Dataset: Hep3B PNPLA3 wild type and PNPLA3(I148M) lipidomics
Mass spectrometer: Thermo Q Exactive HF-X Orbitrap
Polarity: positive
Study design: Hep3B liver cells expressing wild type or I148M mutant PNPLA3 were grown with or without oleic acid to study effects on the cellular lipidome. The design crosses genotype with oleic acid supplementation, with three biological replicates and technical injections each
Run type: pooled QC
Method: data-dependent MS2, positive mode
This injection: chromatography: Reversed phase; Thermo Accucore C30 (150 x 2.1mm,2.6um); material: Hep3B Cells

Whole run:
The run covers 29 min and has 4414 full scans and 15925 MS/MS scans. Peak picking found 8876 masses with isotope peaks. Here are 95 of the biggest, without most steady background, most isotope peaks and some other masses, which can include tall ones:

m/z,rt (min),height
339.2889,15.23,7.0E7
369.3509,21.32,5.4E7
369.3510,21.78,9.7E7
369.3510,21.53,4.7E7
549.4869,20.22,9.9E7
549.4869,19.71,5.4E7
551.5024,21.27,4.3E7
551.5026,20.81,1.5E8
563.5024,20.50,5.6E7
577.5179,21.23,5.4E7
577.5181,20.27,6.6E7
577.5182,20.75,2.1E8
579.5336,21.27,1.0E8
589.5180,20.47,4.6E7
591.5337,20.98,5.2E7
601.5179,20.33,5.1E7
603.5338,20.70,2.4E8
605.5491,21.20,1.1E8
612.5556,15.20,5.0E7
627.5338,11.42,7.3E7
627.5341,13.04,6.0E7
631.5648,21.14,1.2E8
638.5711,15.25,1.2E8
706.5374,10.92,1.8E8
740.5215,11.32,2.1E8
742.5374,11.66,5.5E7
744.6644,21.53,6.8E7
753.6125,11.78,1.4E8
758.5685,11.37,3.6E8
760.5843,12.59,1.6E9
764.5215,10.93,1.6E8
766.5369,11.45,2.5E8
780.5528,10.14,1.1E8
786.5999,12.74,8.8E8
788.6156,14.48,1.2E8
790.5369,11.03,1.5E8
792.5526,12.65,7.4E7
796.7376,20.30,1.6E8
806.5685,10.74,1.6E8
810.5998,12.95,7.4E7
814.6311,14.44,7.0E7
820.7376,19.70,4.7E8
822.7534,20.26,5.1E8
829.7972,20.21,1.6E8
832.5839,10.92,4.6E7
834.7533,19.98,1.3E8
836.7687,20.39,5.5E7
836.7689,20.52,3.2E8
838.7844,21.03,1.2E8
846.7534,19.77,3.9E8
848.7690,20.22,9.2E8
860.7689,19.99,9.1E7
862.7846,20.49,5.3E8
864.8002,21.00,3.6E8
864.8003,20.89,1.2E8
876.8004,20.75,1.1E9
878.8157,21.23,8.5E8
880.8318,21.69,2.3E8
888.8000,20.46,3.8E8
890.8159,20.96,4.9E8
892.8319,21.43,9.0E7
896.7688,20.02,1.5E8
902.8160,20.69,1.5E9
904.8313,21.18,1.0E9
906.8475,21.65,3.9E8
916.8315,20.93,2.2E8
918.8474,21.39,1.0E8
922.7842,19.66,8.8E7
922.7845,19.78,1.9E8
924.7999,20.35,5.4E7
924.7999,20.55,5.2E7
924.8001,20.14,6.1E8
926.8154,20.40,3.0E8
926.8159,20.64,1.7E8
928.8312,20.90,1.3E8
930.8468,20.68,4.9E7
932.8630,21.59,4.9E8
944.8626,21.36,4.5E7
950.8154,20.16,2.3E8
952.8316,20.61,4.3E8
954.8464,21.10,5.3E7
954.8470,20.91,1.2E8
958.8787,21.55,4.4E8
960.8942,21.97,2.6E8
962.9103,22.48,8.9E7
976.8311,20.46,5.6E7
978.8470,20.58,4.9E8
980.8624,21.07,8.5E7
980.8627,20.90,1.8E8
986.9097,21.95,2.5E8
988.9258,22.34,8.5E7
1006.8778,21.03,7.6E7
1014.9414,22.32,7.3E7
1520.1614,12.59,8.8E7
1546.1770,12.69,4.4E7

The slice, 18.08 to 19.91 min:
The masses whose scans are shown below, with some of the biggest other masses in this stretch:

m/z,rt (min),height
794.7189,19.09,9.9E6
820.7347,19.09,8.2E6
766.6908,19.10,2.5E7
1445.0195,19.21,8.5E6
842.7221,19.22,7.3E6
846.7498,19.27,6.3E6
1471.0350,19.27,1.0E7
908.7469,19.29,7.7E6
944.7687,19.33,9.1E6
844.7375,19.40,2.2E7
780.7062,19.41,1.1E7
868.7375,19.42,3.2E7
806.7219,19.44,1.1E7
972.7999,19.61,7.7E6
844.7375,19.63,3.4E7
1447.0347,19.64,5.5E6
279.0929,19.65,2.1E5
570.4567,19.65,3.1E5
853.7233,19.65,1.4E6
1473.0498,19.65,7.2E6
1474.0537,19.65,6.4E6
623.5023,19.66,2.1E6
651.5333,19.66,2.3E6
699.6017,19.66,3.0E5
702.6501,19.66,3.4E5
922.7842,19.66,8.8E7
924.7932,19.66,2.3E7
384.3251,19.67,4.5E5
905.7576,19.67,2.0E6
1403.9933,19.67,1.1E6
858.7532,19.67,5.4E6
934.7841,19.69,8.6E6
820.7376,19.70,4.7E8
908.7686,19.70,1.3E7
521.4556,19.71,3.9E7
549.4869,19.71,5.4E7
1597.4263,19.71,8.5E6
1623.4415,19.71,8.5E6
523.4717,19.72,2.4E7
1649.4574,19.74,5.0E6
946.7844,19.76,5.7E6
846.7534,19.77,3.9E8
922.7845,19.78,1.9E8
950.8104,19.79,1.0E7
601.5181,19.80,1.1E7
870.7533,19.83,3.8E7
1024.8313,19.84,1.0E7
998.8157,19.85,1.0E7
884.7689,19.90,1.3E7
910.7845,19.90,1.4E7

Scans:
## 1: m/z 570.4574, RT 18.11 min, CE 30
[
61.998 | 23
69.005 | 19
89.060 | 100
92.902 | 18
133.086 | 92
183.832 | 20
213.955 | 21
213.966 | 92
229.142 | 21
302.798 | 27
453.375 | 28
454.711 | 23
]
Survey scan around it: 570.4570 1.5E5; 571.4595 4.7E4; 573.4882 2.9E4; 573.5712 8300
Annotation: Unassigned.

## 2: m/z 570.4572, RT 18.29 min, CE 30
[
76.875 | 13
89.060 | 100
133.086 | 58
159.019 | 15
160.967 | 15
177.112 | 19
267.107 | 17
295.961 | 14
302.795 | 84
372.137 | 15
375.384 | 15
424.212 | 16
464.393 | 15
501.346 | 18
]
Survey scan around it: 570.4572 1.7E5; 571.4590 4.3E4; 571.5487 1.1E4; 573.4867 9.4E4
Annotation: Best ion formula, uncertain: C29H64NO9+. This spectrum alone may not be enough to confirm it.

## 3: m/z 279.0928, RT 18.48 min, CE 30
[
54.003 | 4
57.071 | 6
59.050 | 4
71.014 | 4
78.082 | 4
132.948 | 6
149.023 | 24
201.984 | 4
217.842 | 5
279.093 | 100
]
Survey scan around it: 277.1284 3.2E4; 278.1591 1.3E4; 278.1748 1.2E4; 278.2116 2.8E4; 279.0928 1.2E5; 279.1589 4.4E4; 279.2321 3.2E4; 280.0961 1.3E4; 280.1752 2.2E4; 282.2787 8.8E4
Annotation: Best ion formula, uncertain: C18H16OP+. This spectrum alone may not be enough to confirm it.

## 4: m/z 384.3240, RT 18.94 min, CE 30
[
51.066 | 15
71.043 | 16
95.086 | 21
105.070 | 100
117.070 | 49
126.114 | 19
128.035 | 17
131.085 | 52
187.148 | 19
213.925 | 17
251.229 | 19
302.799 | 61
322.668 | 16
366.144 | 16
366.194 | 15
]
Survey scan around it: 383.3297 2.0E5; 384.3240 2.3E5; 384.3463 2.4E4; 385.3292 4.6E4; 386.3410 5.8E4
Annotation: No confident match or formula.

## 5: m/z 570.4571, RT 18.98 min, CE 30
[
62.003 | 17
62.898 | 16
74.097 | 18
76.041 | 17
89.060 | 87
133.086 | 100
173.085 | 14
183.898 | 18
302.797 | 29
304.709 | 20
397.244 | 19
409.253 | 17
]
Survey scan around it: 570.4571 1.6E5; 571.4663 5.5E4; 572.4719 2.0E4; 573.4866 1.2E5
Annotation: Unassigned.

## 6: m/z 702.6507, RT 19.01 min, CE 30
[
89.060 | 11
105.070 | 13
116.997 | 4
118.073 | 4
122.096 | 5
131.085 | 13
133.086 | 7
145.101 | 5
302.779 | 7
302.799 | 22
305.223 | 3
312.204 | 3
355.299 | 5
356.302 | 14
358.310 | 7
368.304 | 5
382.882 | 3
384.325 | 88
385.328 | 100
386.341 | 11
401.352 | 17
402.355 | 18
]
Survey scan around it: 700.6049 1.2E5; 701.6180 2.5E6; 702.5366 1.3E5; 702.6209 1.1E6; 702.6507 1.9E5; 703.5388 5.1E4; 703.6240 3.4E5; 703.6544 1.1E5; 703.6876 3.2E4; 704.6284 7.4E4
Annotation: No annotation. The spectrum may be mixed.

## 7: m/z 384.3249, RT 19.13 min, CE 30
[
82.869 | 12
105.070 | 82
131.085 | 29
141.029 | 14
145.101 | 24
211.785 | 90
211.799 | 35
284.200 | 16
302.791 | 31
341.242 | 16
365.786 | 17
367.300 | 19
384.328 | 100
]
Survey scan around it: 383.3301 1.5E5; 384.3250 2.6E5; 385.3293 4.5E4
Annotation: Mass differences fit NH3 to 367.300.

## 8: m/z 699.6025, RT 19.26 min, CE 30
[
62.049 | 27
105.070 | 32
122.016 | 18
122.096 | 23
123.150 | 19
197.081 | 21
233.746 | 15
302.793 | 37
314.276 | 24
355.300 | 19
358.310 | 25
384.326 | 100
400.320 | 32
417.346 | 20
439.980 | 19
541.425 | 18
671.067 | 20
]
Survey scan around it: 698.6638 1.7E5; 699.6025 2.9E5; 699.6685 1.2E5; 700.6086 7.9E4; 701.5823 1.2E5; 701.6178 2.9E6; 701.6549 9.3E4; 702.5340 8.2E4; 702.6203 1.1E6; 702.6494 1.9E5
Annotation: No confident match or formula.

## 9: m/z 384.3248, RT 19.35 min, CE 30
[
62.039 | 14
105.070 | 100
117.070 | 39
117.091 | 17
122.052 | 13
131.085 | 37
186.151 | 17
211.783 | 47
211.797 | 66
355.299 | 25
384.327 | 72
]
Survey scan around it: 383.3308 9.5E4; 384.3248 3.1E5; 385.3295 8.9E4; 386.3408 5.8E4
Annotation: Unassigned.

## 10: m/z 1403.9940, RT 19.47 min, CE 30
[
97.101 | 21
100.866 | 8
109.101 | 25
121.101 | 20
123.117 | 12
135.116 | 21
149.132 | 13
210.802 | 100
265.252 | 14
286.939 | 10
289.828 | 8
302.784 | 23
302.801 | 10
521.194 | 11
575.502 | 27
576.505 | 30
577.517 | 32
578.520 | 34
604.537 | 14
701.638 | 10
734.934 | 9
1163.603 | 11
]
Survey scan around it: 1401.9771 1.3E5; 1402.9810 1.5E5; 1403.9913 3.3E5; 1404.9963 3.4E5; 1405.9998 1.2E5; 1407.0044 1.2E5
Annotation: Ion formula C77H145O17P2+; adduct and structure open. This scan alone may not settle the call. Some main peaks are unassigned, so the spectrum may be mixed.

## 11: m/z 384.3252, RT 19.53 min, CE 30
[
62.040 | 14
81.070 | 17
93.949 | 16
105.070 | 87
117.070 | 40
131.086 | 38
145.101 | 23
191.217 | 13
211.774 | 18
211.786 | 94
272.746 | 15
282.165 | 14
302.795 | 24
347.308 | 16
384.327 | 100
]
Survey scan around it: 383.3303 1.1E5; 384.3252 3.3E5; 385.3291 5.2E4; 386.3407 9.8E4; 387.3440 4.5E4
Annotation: Unknown.

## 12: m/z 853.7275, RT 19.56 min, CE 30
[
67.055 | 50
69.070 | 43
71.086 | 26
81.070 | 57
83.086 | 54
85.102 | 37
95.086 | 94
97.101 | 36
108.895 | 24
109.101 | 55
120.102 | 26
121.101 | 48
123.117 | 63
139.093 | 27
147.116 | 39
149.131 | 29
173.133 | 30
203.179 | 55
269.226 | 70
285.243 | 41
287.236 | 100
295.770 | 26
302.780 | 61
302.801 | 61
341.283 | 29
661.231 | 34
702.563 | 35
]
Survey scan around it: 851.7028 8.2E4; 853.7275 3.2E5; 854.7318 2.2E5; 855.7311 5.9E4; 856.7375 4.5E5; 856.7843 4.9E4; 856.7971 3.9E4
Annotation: Best ion formula, uncertain: C55H97O6+. Estimated probability 0.81.
Peak assignments:
- 285.243 = C17H33O3+
- 203.179 = C15H23+
- 173.133 = C13H17+
- 123.117 = C9H15+
- 121.101 = C9H13+
- 109.101 = C8H13+
- 97.101 = C7H13+
- 95.086 = C7H11+
- 85.102 = C6H13+
- 83.086 = C6H11+
- 81.070 = C6H9+
- 71.086 = C5H11+
- 69.070 = C5H9+
- 67.055 = C5H7+

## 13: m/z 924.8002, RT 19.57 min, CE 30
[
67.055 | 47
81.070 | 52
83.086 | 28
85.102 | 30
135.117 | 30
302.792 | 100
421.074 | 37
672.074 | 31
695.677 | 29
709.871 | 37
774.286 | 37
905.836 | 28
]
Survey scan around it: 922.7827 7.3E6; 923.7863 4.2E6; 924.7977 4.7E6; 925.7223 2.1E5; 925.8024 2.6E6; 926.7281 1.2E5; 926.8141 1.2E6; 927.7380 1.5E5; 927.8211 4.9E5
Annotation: Best ion formula, uncertain: C59H106NO6+.

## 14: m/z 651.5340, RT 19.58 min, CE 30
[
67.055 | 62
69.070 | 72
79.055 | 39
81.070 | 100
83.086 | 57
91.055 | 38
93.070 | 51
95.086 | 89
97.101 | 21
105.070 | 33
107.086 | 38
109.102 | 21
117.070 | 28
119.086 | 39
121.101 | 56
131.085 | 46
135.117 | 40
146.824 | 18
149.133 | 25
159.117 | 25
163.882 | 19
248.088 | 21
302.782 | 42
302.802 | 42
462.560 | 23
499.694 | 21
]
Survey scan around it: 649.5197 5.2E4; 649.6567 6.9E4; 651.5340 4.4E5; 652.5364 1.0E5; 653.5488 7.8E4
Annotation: Best ion formula, uncertain: C43H71O4+.
Peak assignments:
- 159.117 = C12H15+
- 149.133 = C11H17+
- 135.117 = C10H15+
- 131.085 = C10H11+
- 121.101 = C9H13+
- 119.086 = C9H11+
- 117.070 = C9H9+
- 109.102 = C8H13+
- 107.086 = C8H11+
- 105.070 = C8H9+
- 97.101 = C7H13+
- 95.086 = C7H11+
- 93.070 = C7H9+
- 91.055 = C7H7+
- 83.086 = C6H11+
- 81.070 = C6H9+
- 79.055 = C6H7+
- 69.070 = C5H9+
- 67.055 = C5H7+

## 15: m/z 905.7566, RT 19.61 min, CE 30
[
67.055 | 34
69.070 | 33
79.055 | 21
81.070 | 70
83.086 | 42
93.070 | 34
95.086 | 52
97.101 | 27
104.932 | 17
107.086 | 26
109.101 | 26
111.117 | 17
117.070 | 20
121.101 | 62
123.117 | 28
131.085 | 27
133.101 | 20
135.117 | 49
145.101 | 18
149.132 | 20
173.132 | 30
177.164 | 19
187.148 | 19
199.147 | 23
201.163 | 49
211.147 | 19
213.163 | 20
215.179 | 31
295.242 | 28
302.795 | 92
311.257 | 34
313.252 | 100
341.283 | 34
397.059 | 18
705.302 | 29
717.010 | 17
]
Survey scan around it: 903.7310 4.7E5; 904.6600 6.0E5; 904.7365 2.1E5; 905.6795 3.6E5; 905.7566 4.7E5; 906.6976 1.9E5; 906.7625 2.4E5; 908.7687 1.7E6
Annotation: Best ion formula, uncertain: C59H101O6+. Estimated probability 0.89. Class: Glycerolipids. This scan alone may not settle the call.
Peak assignments:
- 295.242 = C22H31+
- 215.179 = C16H23+
- 187.148 = C14H19+
- 177.164 = C13H21+
- 173.132 = C13H17+
- 149.132 = C11H17+
- 145.101 = C11H13+
- 135.117 = C10H15+
- 133.101 = C10H13+
- 131.085 = C10H11+
- 123.117 = C9H15+
- 121.101 = C9H13+
- 117.070 = C9H9+
- 111.117 = C8H15+
- 109.101 = C8H13+
- 107.086 = C8H11+
- 97.101 = C7H13+
- 95.086 = C7H11+
- 93.070 = C7H9+
- 83.086 = C6H11+
- 81.070 = C6H9+
- 79.055 = C6H7+
- 69.070 = C5H9+
- 67.055 = C5H7+

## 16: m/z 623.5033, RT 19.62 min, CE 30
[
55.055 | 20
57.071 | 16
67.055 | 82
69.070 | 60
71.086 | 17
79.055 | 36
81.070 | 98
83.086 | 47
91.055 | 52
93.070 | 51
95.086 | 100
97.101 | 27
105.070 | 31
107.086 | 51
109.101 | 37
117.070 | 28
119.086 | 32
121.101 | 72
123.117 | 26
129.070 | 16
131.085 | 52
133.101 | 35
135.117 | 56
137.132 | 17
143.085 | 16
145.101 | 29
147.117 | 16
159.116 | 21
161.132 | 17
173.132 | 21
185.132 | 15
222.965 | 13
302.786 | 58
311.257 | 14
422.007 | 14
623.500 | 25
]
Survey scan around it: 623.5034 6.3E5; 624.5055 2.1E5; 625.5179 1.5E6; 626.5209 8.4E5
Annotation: Best ion formula, uncertain: C41H67O4+.
Peak assignments:
- 623.500 = C41H67O4+ precursor
- 173.132 = C13H17+
- 161.132 = C12H17+
- 159.116 = C12H15+
- 147.117 = C11H15+
- 145.101 = C11H13+
- 143.085 = C11H11+
- 137.132 = C10H17+
- 135.117 = C10H15+
- 133.101 = C10H13+
- 131.085 = C10H11+
- 129.070 = C10H9+
- 123.117 = C9H15+
- 121.101 = C9H13+
- 119.086 = C9H11+
- 117.070 = C9H9+
- 109.101 = C8H13+
- 107.086 = C8H11+
- 105.070 = C8H9+
- 97.101 = C7H13+
- 95.086 = C7H11+
- 93.070 = C7H9+
- 91.055 = C7H7+
- 83.086 = C6H11+
- 81.070 = C6H9+
- 79.055 = C6H7+
- 71.086 = C5H11+
- 69.070 = C5H9+
- 67.055 = C5H7+
- 57.071 = C4H9+
- 55.055 = C4H7+

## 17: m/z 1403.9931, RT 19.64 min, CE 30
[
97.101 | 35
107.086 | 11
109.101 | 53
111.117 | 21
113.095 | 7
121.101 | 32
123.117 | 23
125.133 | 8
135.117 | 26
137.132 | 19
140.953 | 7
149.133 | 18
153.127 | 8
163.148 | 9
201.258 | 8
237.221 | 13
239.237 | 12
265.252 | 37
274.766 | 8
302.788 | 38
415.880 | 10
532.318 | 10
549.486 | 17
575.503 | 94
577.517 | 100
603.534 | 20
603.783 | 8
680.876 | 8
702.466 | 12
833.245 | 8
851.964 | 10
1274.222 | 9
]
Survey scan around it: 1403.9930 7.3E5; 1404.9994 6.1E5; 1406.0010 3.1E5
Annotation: Ion formula C77H145O17P2+; adduct and structure open.

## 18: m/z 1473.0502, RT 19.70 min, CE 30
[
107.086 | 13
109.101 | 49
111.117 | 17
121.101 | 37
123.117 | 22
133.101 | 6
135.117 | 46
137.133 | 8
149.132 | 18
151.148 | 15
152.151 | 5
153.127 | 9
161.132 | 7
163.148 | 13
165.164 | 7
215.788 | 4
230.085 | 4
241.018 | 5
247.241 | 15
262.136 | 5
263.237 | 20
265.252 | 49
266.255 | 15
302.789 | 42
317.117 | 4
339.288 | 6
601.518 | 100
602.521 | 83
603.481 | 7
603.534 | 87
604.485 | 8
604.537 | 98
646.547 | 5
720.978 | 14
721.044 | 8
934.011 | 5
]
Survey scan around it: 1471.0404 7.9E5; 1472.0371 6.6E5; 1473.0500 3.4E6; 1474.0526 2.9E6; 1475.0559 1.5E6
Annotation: Best ion formula, uncertain: C81H152NO17P2+. Some main peaks are unassigned, so the spectrum may be mixed.

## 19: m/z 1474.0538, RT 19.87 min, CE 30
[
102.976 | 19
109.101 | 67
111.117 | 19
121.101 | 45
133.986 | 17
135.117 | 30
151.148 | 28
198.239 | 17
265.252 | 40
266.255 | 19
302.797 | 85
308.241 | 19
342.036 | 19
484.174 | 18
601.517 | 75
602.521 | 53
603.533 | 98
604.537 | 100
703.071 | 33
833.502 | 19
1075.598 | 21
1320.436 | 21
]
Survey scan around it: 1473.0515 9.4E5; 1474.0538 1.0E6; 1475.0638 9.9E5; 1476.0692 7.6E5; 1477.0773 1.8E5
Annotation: Unassigned.

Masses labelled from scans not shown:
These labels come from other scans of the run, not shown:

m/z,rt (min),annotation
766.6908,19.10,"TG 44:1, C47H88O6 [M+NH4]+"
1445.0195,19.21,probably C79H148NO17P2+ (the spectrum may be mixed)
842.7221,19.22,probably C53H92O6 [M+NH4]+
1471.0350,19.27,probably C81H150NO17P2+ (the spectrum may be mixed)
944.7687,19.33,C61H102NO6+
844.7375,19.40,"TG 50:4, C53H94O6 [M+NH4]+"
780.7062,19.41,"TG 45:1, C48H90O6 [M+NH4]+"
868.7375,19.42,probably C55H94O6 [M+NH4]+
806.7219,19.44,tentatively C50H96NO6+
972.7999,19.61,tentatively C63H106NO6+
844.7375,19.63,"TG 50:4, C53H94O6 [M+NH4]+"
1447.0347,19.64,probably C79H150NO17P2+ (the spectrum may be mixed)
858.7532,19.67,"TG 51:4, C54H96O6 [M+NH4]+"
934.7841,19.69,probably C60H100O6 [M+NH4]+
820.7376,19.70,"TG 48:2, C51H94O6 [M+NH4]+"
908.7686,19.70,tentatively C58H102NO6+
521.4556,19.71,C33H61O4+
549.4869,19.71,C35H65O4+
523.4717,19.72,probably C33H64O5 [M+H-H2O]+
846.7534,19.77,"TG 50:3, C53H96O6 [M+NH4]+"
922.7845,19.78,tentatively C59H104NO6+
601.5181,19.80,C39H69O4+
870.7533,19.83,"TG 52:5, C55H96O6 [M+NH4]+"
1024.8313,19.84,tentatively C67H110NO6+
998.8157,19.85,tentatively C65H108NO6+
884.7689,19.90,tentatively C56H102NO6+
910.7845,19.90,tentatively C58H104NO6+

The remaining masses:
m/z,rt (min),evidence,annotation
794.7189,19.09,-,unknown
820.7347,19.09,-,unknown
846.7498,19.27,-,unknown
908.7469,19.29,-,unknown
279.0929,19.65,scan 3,tentatively C18H16OP+
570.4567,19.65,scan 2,tentatively C29H64NO9+
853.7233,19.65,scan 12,tentatively C55H97O6+
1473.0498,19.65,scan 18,tentatively C81H152NO17P2+ (the spectrum may be mixed)
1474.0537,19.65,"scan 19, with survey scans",probably an isotope peak of 1473.0498
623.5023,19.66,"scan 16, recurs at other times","tentatively C41H67O4+ (perhaps background, or a peak's tail)"
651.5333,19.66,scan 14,tentatively C43H71O4+
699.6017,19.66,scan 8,unknown
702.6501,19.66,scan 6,unknown
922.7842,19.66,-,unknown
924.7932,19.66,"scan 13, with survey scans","probably an isotope peak of 922.7842, and not the ion that its scan alone suggests"
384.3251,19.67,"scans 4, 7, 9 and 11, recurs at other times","unknown (perhaps background, or a peak's tail)"
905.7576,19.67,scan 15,tentatively C59H101O6+
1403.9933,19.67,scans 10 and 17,probably C77H145O17P2+ (the spectrum may be mixed)
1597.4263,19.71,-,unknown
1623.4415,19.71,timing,probably [2M+NH4]+ of the molecule that gives 820.7376 (TG 48:2)
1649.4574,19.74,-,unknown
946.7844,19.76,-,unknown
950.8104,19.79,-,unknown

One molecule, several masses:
- At 19.70 min, 2 masses probably come from one molecule, TG 48:2 (C51H94O6): 820.7376 [M+NH4]+ and 1623.4415 [2M+NH4]+.